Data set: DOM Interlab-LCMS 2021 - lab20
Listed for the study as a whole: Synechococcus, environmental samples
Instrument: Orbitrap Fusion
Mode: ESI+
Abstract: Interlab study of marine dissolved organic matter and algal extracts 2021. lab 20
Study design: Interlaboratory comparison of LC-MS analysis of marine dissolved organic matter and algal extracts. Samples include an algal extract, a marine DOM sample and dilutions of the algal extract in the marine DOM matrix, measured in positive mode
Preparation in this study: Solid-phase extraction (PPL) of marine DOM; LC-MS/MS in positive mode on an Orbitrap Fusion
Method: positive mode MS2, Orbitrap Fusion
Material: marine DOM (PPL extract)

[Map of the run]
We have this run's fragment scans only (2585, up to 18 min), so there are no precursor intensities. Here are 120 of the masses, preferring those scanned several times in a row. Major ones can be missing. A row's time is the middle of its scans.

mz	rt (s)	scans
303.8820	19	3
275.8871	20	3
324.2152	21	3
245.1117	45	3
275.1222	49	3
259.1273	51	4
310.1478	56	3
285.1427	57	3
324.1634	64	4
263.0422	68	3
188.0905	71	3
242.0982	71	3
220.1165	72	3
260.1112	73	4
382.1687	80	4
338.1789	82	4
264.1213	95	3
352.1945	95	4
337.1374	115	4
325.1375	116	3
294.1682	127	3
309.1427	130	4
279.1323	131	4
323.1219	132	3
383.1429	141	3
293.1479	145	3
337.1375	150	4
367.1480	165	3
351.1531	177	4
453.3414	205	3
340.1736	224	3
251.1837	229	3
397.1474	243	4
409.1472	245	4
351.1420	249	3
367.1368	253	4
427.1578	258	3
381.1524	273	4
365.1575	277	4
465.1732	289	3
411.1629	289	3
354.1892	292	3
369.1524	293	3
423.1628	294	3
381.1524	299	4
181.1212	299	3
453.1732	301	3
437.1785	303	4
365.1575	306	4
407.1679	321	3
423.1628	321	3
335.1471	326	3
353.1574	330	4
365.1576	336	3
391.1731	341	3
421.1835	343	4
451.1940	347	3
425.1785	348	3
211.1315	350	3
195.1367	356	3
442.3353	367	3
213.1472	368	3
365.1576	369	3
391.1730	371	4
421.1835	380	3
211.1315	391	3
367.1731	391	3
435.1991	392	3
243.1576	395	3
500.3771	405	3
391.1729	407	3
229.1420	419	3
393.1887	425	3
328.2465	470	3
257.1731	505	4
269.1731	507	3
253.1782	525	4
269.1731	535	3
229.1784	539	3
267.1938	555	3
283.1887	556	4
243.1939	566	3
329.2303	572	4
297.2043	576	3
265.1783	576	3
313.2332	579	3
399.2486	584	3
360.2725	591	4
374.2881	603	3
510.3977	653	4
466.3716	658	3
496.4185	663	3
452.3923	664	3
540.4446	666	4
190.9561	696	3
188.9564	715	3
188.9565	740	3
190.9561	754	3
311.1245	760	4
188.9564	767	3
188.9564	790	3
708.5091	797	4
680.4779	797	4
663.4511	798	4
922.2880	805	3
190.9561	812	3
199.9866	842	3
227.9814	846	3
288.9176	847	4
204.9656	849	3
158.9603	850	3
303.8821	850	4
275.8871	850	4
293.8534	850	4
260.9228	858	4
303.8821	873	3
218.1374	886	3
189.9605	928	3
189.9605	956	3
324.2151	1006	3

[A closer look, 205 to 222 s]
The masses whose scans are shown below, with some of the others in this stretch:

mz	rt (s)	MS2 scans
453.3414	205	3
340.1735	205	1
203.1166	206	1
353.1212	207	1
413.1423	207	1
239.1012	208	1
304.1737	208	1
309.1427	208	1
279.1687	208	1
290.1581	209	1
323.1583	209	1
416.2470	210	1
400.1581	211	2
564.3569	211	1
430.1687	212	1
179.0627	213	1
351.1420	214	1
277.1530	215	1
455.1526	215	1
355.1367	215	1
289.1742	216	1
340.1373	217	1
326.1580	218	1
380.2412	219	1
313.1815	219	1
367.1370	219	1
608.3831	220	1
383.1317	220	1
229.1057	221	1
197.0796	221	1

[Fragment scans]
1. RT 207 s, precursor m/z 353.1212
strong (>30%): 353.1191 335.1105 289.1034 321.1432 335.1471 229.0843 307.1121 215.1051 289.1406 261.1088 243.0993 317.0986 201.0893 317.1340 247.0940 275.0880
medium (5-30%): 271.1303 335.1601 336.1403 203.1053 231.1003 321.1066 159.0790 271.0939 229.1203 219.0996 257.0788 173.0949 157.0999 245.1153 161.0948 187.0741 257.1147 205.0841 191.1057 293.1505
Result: Ion C17H21O8+, likely [M+H]+ of C17H20O8; structure open.
Peaks:
  157.0999: C12H13+
  159.0790: C11H11O+
  161.0948: C11H13O+
  173.0949: C12H13O+
  187.0741: C12H11O2+
  191.1057: C12H15O2+
  201.0893: C13H13O2+
  203.1053: C13H15O2+
  205.0841: C12H13O3+
  215.1051: C14H15O2+
  219.0996: C13H15O3+
  229.0843: C14H13O3+
  229.1203: C15H17O2+
  231.1003: C14H15O3+
  243.0993: C15H15O3+
  245.1153: C15H17O3+
  247.0940: C14H15O4+
  257.0788: C15H13O4+
  257.1147: C16H17O3+ loss of CH4O5
  271.0939: C16H15O4+
  317.0986: C17H17O6+ loss of 2 H2O
  335.1105: C17H19O7+ loss of H2O
  353.1191: C17H21O8+ (precursor)

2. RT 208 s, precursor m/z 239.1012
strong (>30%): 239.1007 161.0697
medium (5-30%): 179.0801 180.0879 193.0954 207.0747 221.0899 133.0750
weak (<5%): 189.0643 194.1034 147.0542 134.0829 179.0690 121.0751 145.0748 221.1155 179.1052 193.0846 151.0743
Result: Ion formula C11H15N2O4+; adduct and structure open.
Peaks:
  121.0751: C7H9N2+
  133.0750: C8H9N2+
  134.0829: C8H10N2+•
  145.0748: C9H9N2+ loss of C2H6O4
  147.0542: C8H7N2O+ loss of C3H8O3
  151.0743: C9H11O2+ loss of C2H4N2O2
  161.0697: C9H9N2O+ loss of C2H6O3
  179.0690: C10H11O3+ loss of CH4N2O
  179.0801: C9H11N2O2+ loss of C2H4O2
  180.0879: C9H12N2O2+•
  189.0643: C10H9N2O2+
  193.0954: C10H13N2O2+ loss of CH2O2
  194.1034: C10H14N2O2+•
  207.0747: C10H11N2O3+ loss of CH4O
  221.0899: C11H13N2O3+ loss of H2O
  239.1007: C11H15N2O4+ (precursor)

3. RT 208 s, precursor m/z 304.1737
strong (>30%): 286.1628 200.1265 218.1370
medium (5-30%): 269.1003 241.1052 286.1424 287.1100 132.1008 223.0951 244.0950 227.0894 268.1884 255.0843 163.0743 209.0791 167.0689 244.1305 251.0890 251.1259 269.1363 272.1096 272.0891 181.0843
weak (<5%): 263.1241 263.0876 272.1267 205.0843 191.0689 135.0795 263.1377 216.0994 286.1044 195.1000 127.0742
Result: Ion C14H26NO6+, likely [M+H]+ of C14H25NO6; structure open.
Peaks:
  127.0742: C7H11O2+
  132.1008: C6H14NO2+
  135.0795: C9H11O+
  163.0743: C10H11O2+
  167.0689: C9H11O3+
  191.0689: C11H11O3+
  195.1000: C11H15O3+
  200.1265: C10H18NO3+
  205.0843: C12H13O3+
  209.0791: C11H13O4+
  216.0994: C13H14NO2+
  218.1370: C10H20NO4+ loss of C4H6O2
  223.0951: C12H15O4+
  227.0894: C11H15O5+
  241.1052: C12H17O5+
  251.1259: C14H19O4+ loss of 2 H2O + NH3
  269.1363: C14H21O5+ loss of H2O + NH3
  286.1628: C14H24NO5+ loss of H2O

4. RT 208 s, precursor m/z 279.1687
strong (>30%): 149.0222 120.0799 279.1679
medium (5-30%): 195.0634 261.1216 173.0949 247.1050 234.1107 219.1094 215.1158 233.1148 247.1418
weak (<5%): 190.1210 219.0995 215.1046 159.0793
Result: Ion C15H23N2O3+, likely [M+H]+ of C15H22N2O3; structure open.
Peaks:
  120.0799: C8H10N+
  149.0222: C8H5O3+
  159.0793: C11H11O+
  173.0949: C12H13O+
  190.1210: C12H16NO+ loss of C3H7NO2
  215.1046: C14H15O2+
  215.1158: C13H15N2O+
  219.0995: C13H15O3+ loss of C2H8N2
  233.1148: C14H17O3+ loss of CH6N2
  234.1107: C13H16NO3+ loss of C2H7N
  247.1418: C14H19N2O2+ loss of CH4O
  279.1679: C15H23N2O3+ (precursor)

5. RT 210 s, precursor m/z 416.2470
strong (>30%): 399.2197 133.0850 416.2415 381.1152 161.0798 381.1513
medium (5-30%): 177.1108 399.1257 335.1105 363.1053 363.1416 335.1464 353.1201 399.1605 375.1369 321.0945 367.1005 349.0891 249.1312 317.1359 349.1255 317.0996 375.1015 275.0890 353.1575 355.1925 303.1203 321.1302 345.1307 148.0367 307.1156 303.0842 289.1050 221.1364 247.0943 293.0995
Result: Neutral losses: NH3 to 399.2197. Low-mass fragments fit 161.0798 C7H13O4+, 133.0850 C6H13O3+. Possible markers: 133.0850 (polyethylene glycol unit). No formula scored well. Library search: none.

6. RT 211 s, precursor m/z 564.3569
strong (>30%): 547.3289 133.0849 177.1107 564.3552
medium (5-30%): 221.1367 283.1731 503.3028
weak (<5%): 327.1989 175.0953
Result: [M+NH4]+ of C24H50O13, probably dodecaethylene glycol, OCCOCCOCCOCCOCCOCCOCCOCCOCCOCCOCCOCCO. Likely class: Organooxygen compounds.
Peaks:
  133.0849: C6H13O3+ (piece *CCOCCOCCO)
  175.0953: C8H15O4+
  177.1107: C8H17O4+ (piece *CCOCCOCCOCCO)
  221.1367: C10H21O5+ (piece *CCOCCOCCOCCOCCO)
  283.1731: C12H27O7+ (piece *OCCOCCOCCOCCOCCOCCO)
  327.1989: C14H31O8+ (piece *OCCOCCOCCOCCOCCOCCOCCO)
  503.3028: C22H47O12+ (piece *OCCOCCOCCOCCOCCOCCOCCOCCOCCOCCOCCO)
  547.3289: C24H51O13+ loss of NH3
  564.3552: C24H54NO13+ (precursor)
Possible structures for C24H50O13 [M+NH4]+ (probability):
  0.79 dodecaethylene glycol, OCCOCCOCCOCCOCCOCCOCCOCCOCCOCCOCCOCCO
  0.21 not listed

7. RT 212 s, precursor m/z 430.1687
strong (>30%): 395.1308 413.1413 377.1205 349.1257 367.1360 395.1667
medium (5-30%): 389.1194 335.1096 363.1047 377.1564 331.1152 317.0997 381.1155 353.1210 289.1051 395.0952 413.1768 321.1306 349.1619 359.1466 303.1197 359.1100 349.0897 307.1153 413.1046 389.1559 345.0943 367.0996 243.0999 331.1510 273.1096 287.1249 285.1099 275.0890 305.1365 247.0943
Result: Ion C19H28NO10+, likely [M+NH4]+ of C19H24O10; structure open.
Peaks:
  247.0943: C14H15O4+
  273.1096: C16H17O4+
  285.1099: C17H17O4+
  287.1249: C17H19O4+
  289.1051: C16H17O5+
  303.1197: C17H19O5+
  305.1365: C17H21O5+
  307.1153: C16H19O6+
  317.0997: C17H17O6+
  321.1306: C17H21O6+
  331.1152: C18H19O6+
  335.1096: C17H19O7+
  345.0943: C18H17O7+
  349.0897: C17H17O8+
  349.1257: C18H21O7+
  353.1210: C17H21O8+ loss of C2H7NO2
  359.1100: C19H19O7+
  363.1047: C18H19O8+
  367.0996: C17H19O9+
  367.1360: C18H23O8+ loss of CH5NO2
  377.1205: C19H21O8+ loss of 2 H2O + NH3
  381.1155: C18H21O9+
  395.1308: C19H23O9+ loss of H2O + NH3
  413.1413: C19H25O10+ loss of NH3

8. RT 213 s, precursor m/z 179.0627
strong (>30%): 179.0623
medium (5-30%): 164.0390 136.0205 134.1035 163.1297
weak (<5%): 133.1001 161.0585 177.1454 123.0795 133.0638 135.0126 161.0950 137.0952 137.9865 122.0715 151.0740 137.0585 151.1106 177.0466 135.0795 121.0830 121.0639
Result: Ion C9H11N2S+, likely [M+H]+ of C9H10N2S; structure open.

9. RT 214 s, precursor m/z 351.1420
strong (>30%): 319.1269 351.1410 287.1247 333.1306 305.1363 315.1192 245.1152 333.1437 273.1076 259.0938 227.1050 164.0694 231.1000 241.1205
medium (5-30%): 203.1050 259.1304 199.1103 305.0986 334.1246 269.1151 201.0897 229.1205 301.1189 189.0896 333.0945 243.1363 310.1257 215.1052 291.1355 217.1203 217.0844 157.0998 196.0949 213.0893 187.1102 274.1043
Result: Ion C18H23O7+, likely [M+H]+ of C18H22O7; structure open.
Peaks:
  157.0998: C12H13+
  187.1102: C13H15O+
  189.0896: C12H13O2+
  199.1103: C14H15O+
  201.0897: C13H13O2+
  203.1050: C13H15O2+
  213.0893: C14H13O2+
  215.1052: C14H15O2+
  217.0844: C13H13O3+
  217.1203: C14H17O2+
  227.1050: C15H15O2+
  229.1205: C15H17O2+
  231.1000: C14H15O3+
  241.1205: C16H17O2+
  243.1363: C16H19O2+
  245.1152: C15H17O3+
  259.0938: C15H15O4+ loss of C3H8O3
  259.1304: C16H19O3+ loss of C2H4O4
  269.1151: C17H17O3+
  287.1247: C17H19O4+ loss of CH2O2 + H2O
  305.0986: C16H17O6+ loss of C2H6O
  305.1363: C17H21O5+ loss of CH2O2
  333.1306: C18H21O6+ loss of H2O
  351.1410: C18H23O7+ (precursor)

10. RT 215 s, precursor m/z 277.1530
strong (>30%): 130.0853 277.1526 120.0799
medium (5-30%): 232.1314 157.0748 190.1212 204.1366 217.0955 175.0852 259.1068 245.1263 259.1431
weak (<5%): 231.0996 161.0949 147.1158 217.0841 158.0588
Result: Best ion formula, uncertain: C15H21N2O3+.
Peaks:
  120.0799: C8H10N+
  130.0853: C6H12NO2+
  147.1158: C11H15+
  157.0748: C10H9N2+
  158.0588: C10H8NO+
  161.0949: C11H13O+
  175.0852: C10H11N2O+
  190.1212: C12H16NO+ loss of C3H5NO2
  204.1366: C13H18NO+ loss of C2H3NO2
  217.0841: C13H13O3+ loss of C2H8N2
  217.0955: C12H13N2O2+ loss of C3H8O
  231.0996: C14H15O3+ loss of CH6N2
  232.1314: C14H18NO2+ loss of CH3NO
  245.1263: C14H17N2O2+ loss of CH4O
  277.1526: C15H21N2O3+ (precursor)

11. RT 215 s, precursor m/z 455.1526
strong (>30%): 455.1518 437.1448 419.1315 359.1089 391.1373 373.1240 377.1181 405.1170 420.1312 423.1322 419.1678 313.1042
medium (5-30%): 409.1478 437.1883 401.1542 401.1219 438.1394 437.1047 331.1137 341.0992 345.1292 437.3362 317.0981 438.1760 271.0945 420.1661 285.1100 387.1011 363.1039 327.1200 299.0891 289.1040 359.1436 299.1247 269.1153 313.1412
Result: Best ion formula, uncertain: C21H27O11+.

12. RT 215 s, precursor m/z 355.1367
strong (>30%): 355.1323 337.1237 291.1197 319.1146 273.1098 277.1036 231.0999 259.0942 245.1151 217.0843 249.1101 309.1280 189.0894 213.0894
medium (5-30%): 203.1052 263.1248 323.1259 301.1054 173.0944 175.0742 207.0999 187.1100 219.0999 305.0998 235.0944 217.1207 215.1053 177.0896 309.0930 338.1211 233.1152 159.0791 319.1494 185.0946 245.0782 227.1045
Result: Neutral losses: 2 H2O to 319.1146, 3 H2O to 301.1054, CH2O2 + H2O to 291.1197, C6H12O6 to 175.0742. No formula scored well. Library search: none.

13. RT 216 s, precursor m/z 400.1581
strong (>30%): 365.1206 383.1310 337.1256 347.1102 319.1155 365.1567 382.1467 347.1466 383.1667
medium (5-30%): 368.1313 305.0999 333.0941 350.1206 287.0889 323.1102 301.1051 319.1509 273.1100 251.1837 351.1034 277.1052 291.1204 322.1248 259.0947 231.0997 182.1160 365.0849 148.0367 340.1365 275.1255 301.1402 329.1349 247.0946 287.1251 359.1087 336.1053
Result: Ion formula C18H26NO9+; adduct and structure open.
Peaks:
  182.1160: C10H16NO2+
  231.0997: C14H15O3+
  247.0946: C14H15O4+
  259.0947: C15H15O4+
  273.1100: C16H17O4+
  275.1255: C16H19O4+
  277.1052: C15H17O5+
  287.0889: C16H15O5+
  287.1251: C17H19O4+
  291.1204: C16H19O5+
  301.1051: C17H17O5+
  305.0999: C16H17O6+
  319.1155: C17H19O6+
  323.1102: C16H19O7+ loss of C2H7NO2
  333.0941: C17H17O7+
  336.1053: C16H18NO7+
  337.1256: C17H21O7+ loss of CH5NO2
  340.1365: C16H22NO7+ loss of C2H4O2
  347.1102: C18H19O7+ loss of 2 H2O + NH3
  350.1206: C17H20NO7+
  365.1206: C18H21O8+ loss of H2O + NH3
  368.1313: C17H22NO8+ loss of CH4O
  382.1467: C18H24NO8+ loss of H2O
  383.1310: C18H23O9+ loss of NH3

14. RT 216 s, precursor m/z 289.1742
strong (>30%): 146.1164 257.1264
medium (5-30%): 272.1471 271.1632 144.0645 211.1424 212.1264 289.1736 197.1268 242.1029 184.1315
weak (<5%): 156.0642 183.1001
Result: Ion C13H25N2O5+, likely [M+H]+ of C13H24N2O5; structure open.
Peaks:
  144.0645: C6H10NO3+
  146.1164: C7H16NO2+
  156.0642: C7H10NO3+
  183.1001: C10H15O3+
  184.1315: C10H18NO2+
  197.1268: C10H17N2O2+ loss of C3H8O3
  211.1424: C11H19N2O2+ loss of C2H6O3
  212.1264: C11H18NO3+ loss of C2H7NO2
  271.1632: C13H23N2O4+ loss of H2O
  272.1471: C13H22NO5+ loss of NH3
  289.1736: C13H25N2O5+ (precursor)
Possible structures for C13H24N2O5 [M+H]+ (probability):
  0.12 COC(=O)C(N)CCC(=O)NC(CC(C)C)C(=O)OC (in silico)
  0.88 not listed

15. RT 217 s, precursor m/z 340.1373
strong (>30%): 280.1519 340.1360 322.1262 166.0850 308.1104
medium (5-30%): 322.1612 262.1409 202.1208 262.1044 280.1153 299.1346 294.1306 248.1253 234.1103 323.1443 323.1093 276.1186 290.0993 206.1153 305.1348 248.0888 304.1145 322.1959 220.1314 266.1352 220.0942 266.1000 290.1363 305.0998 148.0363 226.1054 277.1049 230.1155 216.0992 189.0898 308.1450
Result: Ion formula C16H22NO7+; adduct and structure open.
Peaks:
  166.0850: C9H12NO2+
  189.0898: C12H13O2+
  202.1208: C13H16NO+
  206.1153: C12H16NO2+
  220.0942: C12H14NO3+
  220.1314: C13H18NO2+
  226.1054: C11H16NO4+
  230.1155: C14H16NO2+
  234.1103: C13H16NO3+
  248.0888: C13H14NO4+ loss of C3H8O3
  248.1253: C14H18NO3+ loss of C2H4O4
  262.1044: C14H16NO4+ loss of C2H6O3
  262.1409: C15H20NO3+ loss of CH2O4
  266.1000: C13H16NO5+ loss of C3H6O2
  277.1049: C15H17O5+ loss of CH5NO2
  280.1153: C14H18NO5+ loss of C2H4O2
  290.0993: C15H16NO5+
  294.1306: C15H20NO5+ loss of CH2O2
  299.1346: C14H21NO6+•
  305.0998: C16H17O6+ loss of H2O + NH3
  308.1104: C15H18NO6+ loss of CH4O
  322.1262: C16H20NO6+ loss of H2O
  323.1093: C16H19O7+ loss of NH3
  340.1360: C16H22NO7+ (precursor)

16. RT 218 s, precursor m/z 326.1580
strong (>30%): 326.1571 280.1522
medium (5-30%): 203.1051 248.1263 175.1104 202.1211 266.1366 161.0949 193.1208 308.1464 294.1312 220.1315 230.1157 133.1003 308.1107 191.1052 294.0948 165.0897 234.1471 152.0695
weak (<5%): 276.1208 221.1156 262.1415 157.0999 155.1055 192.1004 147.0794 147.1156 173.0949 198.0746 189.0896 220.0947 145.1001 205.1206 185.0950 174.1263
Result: Ion C16H24NO6+, likely [M+H]+ of C16H23NO6; structure open.
Peaks:
  133.1003: C10H13+
  145.1001: C11H13+
  147.0794: C10H11O+
  147.1156: C11H15+
  152.0695: C8H10NO2+
  155.1055: C9H15O2+
  157.0999: C12H13+
  161.0949: C11H13O+
  165.0897: C10H13O2+
  173.0949: C12H13O+
  174.1263: C12H16N+
  175.1104: C12H15O+
  185.0950: C13H13O+
  189.0896: C12H13O2+
  191.1052: C12H15O2+
  192.1004: C11H14NO2+
  193.1208: C12H17O2+
  198.0746: C9H12NO4+
  202.1211: C13H16NO+
  203.1051: C13H15O2+
  205.1206: C13H17O2+
  220.0947: C12H14NO3+
  220.1315: C13H18NO2+
  221.1156: C13H17O3+
  230.1157: C14H16NO2+
  234.1471: C14H20NO2+ loss of C2H4O4
  248.1263: C14H18NO3+ loss of C2H6O3
  262.1415: C15H20NO3+ loss of CH2O2 + H2O
  266.1366: C14H20NO4+ loss of C2H4O2
  276.1208: C15H18NO4+
  280.1522: C15H22NO4+ loss of CH2O2
  294.1312: C15H20NO5+ loss of CH4O
  308.1464: C16H22NO5+ loss of H2O
  326.1571: C16H24NO6+ (precursor)

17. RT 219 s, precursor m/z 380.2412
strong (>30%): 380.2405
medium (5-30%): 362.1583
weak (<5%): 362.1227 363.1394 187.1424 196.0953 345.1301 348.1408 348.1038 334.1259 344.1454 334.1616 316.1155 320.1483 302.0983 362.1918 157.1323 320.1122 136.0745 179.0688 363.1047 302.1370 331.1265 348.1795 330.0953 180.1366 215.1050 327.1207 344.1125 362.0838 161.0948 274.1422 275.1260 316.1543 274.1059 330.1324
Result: Low-mass fragments fit 157.1323 C8H17N2O+, 136.0745 C8H10NO+. Possible markers: 136.0745 (tyrosine immonium). No formula scored well. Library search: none.

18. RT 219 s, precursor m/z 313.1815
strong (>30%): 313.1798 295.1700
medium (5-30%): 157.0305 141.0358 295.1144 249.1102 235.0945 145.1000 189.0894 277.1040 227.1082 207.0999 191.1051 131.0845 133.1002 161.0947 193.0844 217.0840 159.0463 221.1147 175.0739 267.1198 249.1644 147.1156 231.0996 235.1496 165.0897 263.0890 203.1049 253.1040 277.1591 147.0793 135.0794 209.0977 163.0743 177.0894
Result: Neutral losses: H2O to 295.1700, 2 H2O to 277.1591, CH2O2 + H2O to 249.1644. Candidate ion formulas, none certain: C17H29O3S+ 0.77. Under C17H29O3S+: peaks explained: 295.1700 C17H27O2S+, 277.1591 C17H25OS+, 249.1644 C16H25S+, 235.1496 C15H23S+, 227.1082 C12H19O2S+, 221.1147 C13H17O3+, 209.0977 C12H17OS+, 207.0999 C12H15O3+, 193.0844 C11H13O3+, 191.1051 C12H15O2+, 177.0894 C11H13O2+, 165.0897 C10H13O2+, 163.0743 C10H11O2+, 161.0947 C11H13O+, 159.0463 C7H11O2S+, 157.0305 C7H9O2S+, 147.1156 C11H15+, 147.0793 C10H11O+, 145.1000 C11H13+, 141.0358 C7H9OS+, 135.0794 C9H11O+, 133.1002 C10H13+, 131.0845 C10H11+. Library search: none.

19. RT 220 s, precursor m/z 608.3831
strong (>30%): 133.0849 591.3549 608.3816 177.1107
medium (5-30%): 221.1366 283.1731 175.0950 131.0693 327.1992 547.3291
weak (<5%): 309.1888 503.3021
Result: [M+NH4]+ of C26H54O14, probably HO-PEG13-OH, OCCOCCOCCOCCOCCOCCOCCOCCOCCOCCOCCOCCOCCO.
Peaks:
  131.0693: C6H11O3+
  133.0849: C6H13O3+ (piece *CCOCCOCCO)
  175.0950: C8H15O4+
  177.1107: C8H17O4+ (piece *CCOCCOCCOCCO)
  221.1366: C10H21O5+ (piece *CCOCCOCCOCCOCCO)
  283.1731: C12H27O7+ (piece *OCCOCCOCCOCCOCCOCCO)
  309.1888: C14H29O7+ (piece *CCOCCOCCOCCOCCOCCOCCO)
  327.1992: C14H31O8+ (piece *OCCOCCOCCOCCOCCOCCOCCO)
  503.3021: C22H47O12+ (piece *OCCOCCOCCOCCOCCOCCOCCOCCOCCOCCOCCO)
  547.3291: C24H51O13+ (piece *OCCOCCOCCOCCOCCOCCOCCOCCOCCOCCOCCOCCO)
  591.3549: C26H55O14+ loss of NH3
  608.3816: C26H58NO14+ (precursor)
Possible structures for C26H54O14 [M+NH4]+ (probability):
  0.83 HO-PEG13-OH, OCCOCCOCCOCCOCCOCCOCCOCCOCCOCCOCCOCCOCCO
  0.17 not listed

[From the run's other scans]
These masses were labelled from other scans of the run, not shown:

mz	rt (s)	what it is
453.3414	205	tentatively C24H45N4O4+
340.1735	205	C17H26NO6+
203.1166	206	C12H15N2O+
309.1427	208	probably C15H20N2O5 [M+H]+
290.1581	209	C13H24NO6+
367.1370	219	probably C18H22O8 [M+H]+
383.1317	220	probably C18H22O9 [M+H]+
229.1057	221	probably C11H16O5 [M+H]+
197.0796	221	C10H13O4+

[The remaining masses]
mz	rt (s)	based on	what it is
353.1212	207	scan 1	probably C17H20O8 [M+H]+
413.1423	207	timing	probably [M+H]+ of the molecule that gives 430.1687 (C19H24O10)
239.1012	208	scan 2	C11H15N2O4+
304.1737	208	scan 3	probably C14H25NO6 [M+H]+
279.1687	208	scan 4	probably C15H22N2O3 [M+H]+
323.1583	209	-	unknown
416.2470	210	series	probably an ethoxylated polymer, one of a series with steps of C2H4O
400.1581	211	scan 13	C18H26NO9+
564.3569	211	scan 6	likely dodecaethylene glycol, C24H50O13 [M+NH4]+, usually a lab contaminant
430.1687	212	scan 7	probably C19H24O10 [M+NH4]+
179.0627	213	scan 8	probably C9H10N2S [M+H]+
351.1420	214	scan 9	probably C18H22O7 [M+H]+
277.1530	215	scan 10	tentatively C15H21N2O3+
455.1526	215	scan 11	tentatively C21H27O11+
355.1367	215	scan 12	unknown
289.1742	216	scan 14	probably C13H24N2O5 [M+H]+
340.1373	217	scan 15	C16H22NO7+
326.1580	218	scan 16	probably C16H23NO6 [M+H]+
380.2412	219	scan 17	unknown
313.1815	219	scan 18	unknown
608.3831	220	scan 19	likely HO-PEG13-OH, C26H54O14 [M+NH4]+, usually a lab contaminant

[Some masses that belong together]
- At 212 s, 2 masses probably come from one molecule, C19H24O10: 430.1687 [M+NH4]+ and 413.1423 [M+H]+.